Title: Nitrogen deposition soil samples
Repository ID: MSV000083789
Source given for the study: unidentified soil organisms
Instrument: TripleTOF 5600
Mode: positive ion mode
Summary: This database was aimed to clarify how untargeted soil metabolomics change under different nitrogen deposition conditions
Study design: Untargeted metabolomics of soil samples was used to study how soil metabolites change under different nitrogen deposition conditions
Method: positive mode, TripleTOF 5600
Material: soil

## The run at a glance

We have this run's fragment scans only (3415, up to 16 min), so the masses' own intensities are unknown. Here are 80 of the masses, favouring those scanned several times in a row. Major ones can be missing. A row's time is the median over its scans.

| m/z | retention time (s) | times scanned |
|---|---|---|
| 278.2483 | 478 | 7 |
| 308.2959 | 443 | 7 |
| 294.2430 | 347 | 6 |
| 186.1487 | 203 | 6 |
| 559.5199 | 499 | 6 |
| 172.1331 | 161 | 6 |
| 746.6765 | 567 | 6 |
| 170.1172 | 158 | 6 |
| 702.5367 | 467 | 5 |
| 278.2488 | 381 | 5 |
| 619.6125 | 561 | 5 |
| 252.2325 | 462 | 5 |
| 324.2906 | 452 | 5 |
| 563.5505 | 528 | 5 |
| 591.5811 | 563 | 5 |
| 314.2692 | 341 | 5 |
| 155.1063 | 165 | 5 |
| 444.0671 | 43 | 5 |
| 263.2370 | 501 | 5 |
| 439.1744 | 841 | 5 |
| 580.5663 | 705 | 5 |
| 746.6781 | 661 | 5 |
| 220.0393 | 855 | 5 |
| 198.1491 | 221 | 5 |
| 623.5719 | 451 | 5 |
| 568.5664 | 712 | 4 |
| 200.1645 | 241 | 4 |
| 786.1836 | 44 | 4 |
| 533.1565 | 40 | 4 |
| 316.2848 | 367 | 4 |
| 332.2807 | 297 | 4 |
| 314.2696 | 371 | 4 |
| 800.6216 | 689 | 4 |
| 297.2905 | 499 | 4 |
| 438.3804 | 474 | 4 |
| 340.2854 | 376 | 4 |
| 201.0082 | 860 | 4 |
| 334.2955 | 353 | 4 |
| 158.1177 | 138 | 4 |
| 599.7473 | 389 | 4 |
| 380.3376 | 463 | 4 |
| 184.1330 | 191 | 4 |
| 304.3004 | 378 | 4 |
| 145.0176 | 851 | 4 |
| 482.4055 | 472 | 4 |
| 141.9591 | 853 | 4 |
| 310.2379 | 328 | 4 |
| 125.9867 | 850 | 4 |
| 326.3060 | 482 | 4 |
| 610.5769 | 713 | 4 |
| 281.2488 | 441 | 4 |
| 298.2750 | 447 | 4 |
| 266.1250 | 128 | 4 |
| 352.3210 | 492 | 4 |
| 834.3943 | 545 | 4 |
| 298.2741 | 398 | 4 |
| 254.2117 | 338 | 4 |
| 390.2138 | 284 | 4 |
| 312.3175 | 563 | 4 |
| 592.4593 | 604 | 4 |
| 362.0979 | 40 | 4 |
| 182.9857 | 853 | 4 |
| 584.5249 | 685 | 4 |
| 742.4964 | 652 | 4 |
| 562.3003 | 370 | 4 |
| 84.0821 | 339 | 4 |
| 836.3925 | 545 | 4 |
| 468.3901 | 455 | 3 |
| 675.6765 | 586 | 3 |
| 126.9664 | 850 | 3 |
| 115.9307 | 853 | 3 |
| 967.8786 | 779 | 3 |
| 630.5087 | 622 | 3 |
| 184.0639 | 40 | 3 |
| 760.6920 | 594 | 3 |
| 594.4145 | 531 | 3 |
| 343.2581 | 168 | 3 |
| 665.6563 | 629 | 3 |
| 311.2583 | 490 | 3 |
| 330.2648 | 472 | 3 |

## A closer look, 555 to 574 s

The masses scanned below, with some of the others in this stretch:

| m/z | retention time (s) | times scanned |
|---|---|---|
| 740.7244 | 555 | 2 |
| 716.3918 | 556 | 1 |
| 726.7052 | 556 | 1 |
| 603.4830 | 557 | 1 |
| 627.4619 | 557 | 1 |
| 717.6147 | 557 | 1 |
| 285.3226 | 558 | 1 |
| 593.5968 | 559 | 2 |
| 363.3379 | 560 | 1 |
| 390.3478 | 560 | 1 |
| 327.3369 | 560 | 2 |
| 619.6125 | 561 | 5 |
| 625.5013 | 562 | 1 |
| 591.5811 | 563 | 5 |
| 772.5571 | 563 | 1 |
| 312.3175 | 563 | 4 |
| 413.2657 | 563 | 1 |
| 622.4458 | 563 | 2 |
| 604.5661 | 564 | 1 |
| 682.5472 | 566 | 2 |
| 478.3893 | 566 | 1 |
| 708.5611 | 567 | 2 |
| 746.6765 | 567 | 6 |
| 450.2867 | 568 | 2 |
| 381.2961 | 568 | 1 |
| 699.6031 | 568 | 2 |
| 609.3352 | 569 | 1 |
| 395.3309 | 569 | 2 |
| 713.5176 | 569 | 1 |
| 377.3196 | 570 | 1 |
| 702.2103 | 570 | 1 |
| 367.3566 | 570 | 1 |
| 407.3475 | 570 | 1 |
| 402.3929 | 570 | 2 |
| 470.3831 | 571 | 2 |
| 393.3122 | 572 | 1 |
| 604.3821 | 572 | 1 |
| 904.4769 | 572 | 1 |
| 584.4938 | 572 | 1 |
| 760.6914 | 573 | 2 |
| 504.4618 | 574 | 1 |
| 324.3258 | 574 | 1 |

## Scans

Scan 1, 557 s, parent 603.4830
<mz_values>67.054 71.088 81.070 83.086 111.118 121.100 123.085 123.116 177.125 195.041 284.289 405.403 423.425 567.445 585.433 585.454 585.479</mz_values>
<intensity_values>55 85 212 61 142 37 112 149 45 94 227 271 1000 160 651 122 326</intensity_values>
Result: Likely formula C34H66O8 ([M+H]+, ion C34H67O8+).

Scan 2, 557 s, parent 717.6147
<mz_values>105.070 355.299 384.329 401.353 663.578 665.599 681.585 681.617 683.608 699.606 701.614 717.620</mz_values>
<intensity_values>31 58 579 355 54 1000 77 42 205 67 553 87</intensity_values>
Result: Formula candidates: C44H81N2O5+ 0.19.

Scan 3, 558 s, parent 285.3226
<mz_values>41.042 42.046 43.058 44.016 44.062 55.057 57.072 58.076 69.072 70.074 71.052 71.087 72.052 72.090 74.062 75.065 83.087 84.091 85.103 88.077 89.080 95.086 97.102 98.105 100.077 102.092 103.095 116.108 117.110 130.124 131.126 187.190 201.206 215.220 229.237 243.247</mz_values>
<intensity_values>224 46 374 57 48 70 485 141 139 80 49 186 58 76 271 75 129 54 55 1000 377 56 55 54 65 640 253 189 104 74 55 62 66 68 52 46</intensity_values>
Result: Low-mass fragments fit 85.103 C6H13+, 83.087 C6H11+, 74.062 C3H8NO+.

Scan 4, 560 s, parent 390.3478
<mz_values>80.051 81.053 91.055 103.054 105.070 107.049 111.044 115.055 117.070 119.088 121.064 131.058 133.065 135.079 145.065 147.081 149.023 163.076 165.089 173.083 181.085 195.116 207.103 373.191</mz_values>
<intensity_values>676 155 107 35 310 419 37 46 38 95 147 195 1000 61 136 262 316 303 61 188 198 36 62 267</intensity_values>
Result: Low-mass fragments fit 105.070 C8H9+, 91.055 C7H7+, 80.051 C5H6N+. Formula candidates: C24H44N3O+ 0.21.

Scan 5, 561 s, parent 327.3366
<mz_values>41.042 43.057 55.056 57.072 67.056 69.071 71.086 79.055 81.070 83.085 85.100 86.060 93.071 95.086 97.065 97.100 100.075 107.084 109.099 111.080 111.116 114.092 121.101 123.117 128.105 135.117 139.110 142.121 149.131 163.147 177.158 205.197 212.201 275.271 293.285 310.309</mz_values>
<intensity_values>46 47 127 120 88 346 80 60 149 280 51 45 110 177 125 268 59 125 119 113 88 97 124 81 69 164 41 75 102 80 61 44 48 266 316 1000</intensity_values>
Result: Likely formula C20H42N2O ([M+H]+, ion C20H43N2O+). Estimated probability 0.87.
Peak formulas, by exact mass:
  67.056 C5H7+
  69.071 C5H9+
  71.086 C5H11+
  79.055 C6H7+
  81.070 C6H9+
  83.085 C6H11+
  86.060 C4H8NO+
  93.071 C7H9+
  95.086 C7H11+
  97.065 C6H9O+
  97.100 C7H13+
  100.075 C5H10NO+
  107.084 C8H11+
  111.080 C7H11O+
  111.116 C8H15+
  114.092 C6H12NO+
  121.101 C9H13+
  123.117 C9H15+
  135.117 C10H15+
  163.147 C12H19+
  212.201 C13H26NO+
  310.309 C20H40NO+ (NH3 lost)

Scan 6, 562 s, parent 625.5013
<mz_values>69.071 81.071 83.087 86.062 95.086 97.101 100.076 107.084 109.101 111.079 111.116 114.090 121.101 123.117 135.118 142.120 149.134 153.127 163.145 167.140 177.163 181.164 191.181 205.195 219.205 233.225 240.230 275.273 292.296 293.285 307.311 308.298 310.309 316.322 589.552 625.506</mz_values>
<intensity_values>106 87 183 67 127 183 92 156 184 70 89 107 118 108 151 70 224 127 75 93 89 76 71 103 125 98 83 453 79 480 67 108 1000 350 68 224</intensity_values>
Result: Low-mass fragments fit 149.134 C11H17+, 135.118 C10H15+, 111.116 C8H15+, 97.101 C7H13+, 95.086 C7H11+, 86.062 C4H8NO+, 83.087 C6H11+, 81.071 C6H9+, 69.071 C5H9+.

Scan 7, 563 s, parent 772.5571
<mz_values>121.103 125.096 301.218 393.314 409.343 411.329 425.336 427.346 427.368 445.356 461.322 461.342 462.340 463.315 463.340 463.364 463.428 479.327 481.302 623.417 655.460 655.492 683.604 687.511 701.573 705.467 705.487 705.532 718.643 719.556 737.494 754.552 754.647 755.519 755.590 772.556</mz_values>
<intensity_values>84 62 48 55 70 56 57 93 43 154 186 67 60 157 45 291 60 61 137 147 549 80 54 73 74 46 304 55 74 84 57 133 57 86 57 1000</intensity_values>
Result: Neutral losses: H2O to 754.552. Low-mass fragments fit 121.103 C9H13+.

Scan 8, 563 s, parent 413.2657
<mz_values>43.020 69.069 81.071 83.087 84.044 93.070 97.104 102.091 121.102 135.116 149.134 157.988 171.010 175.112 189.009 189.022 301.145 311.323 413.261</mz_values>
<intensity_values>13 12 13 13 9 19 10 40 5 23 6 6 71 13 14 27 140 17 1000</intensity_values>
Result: Low-mass fragments fit 93.070 C7H9+, 83.087 C6H11+, 81.071 C6H9+, 69.069 C5H9+.

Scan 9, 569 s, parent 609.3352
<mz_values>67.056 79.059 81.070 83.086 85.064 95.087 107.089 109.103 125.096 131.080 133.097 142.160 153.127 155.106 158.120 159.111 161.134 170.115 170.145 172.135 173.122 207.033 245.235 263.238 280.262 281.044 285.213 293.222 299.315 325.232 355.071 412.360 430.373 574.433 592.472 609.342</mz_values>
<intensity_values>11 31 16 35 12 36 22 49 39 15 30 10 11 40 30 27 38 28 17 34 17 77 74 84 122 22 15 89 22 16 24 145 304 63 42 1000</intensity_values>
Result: Best ion formula, uncertain: C34H50NaO8+. Another ion of the same compound would help confirm this.

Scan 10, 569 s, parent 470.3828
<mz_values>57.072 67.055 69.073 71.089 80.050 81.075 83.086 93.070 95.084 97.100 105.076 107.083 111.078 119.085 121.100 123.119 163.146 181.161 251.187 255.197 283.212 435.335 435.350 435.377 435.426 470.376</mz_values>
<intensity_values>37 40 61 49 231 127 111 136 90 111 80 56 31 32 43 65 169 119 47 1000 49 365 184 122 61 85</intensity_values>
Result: Composition C27H52NO5+; not identified further. Estimated probability 0.97. Likely class: Glycerolipids.
Peak formulas, by exact mass:
  67.055 C5H7+
  83.086 C6H11+
  93.070 C7H9+
  97.100 C7H13+
  121.100 C9H13+
  251.187 C12H27O5+
  255.197 C15H27O3+
  435.350 C27H47O4+ (H2O + NH3 lost)

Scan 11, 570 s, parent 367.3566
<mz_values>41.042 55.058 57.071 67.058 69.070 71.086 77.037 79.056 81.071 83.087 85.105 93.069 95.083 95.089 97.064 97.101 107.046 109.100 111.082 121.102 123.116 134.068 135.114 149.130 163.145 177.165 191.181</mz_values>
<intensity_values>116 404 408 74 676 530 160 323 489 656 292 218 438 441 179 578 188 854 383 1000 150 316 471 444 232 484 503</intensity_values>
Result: Composition C24H47O2+; not identified further. Estimated probability 1.00. Likely class: Fatty Acyls.
Peak formulas, by exact mass:
  57.071 C4H9+
  69.070 C5H9+
  71.086 C5H11+
  81.071 C6H9+
  83.087 C6H11+
  93.069 C7H9+
  97.064 C6H9O+
  97.101 C7H13+
  109.100 C8H13+
  111.082 C7H11O+
  121.102 C9H13+
  123.116 C9H15+
  177.165 C13H21+
  191.181 C14H23+

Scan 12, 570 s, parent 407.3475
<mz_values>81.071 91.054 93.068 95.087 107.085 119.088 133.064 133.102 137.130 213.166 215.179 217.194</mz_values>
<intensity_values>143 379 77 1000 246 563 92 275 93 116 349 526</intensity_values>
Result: Likely formula C24H48O3 ([M+Na]+, ion C24H48NaO3+). Another ion of the same compound would help confirm this. Estimated probability 0.71.
Peak formulas, by exact mass:
  81.071 C6H9+
  91.054 C7H7+
  95.087 C7H11+
  107.085 C8H11+
  133.102 C10H13+

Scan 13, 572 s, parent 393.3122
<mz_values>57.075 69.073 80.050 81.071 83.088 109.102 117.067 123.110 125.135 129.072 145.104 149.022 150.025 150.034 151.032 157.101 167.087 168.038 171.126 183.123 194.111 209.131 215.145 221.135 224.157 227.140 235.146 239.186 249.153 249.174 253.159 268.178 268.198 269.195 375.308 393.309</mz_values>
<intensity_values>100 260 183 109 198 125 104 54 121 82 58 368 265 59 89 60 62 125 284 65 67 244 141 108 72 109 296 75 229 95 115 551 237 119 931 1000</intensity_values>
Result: Low-mass fragments fit 109.102 C8H13+, 81.071 C6H9+, 80.050 C5H6N+.

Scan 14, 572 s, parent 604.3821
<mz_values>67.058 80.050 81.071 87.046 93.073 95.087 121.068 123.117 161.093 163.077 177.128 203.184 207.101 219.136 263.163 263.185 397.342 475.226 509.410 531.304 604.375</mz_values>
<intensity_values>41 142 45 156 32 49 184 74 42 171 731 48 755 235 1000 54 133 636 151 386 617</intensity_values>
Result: Low-mass fragments fit 123.117 C9H15+, 87.046 C4H7O2+.

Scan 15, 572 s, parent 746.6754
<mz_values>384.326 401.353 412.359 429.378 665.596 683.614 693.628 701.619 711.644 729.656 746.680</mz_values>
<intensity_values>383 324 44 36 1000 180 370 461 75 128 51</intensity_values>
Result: Best ion formula, uncertain: C46H88N3O4+. Another ion of the same compound would help confirm this. Estimated probability 0.64.
Peak formulas, by exact mass:
  401.353 C26H45N2O+
  665.596 C44H77N2O2+
  683.614 C44H79N2O3+
  693.628 C46H81N2O2+ (2 H2O + NH3 lost)
  701.619 C44H81N2O4+ (C2H7N lost)
  711.644 C46H83N2O3+ (H2O + NH3 lost)
  729.656 C46H85N2O4+ (NH3 lost)
  746.680 C46H88N3O4+ (precursor)

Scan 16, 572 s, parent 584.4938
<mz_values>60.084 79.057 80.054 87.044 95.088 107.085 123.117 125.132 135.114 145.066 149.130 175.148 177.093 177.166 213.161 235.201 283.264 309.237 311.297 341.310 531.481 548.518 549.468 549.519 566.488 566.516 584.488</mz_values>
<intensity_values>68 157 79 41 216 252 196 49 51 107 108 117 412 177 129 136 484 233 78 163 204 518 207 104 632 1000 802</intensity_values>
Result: Neutral losses: HCl to 548.518. Low-mass fragments fit 123.117 C9H15+.

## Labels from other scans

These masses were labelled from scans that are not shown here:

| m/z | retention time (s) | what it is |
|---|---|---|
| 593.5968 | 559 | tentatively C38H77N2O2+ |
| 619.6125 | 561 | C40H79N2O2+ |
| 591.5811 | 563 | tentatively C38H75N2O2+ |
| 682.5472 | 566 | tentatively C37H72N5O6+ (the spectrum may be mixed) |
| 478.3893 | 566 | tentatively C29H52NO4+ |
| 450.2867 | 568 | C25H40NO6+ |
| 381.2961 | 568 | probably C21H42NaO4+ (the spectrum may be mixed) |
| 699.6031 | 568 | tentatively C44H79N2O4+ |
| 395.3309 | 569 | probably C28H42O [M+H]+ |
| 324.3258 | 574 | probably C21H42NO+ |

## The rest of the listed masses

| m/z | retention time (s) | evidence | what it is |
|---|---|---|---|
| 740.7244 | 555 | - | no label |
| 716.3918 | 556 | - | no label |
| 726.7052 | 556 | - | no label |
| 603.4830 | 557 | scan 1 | probably C34H66O8 [M+H]+ |
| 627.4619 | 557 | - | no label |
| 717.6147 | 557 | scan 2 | no label |
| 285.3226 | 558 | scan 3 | no label |
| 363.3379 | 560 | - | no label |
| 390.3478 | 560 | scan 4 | no label |
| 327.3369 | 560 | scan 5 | probably C20H42N2O [M+H]+ |
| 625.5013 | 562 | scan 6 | no label |
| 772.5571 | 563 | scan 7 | no label |
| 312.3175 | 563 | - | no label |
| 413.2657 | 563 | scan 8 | no label |
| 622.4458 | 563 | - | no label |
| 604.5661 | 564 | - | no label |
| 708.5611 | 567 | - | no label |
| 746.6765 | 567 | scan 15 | tentatively C46H88N3O4+ |
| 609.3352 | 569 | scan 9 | tentatively C34H50NaO8+ |
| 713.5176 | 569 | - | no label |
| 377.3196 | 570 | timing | probably [M+H-H2O]+ of the molecule that gives 395.3309 (C28H42O) |
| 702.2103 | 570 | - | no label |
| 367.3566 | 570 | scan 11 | C24H47O2+ |
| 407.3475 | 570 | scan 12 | probably C24H48O3 [M+Na]+ |
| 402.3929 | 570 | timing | probably [M+NH4]+ of the molecule that gives 407.3475 (C24H48O3) |
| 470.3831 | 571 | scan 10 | C27H52NO5+ |
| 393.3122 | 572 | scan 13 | no label |
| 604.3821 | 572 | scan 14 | no label |
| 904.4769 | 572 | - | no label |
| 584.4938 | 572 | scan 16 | no label |
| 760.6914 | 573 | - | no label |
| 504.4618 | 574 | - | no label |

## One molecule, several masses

- At 569 s, 2 masses probably come from one molecule, C28H42O: 395.3309 [M+H]+ and 377.3196 [M+H-H2O]+.
- At 570 s, 2 masses probably come from one molecule, C24H48O3: 407.3475 [M+Na]+ and 402.3929 [M+NH4]+.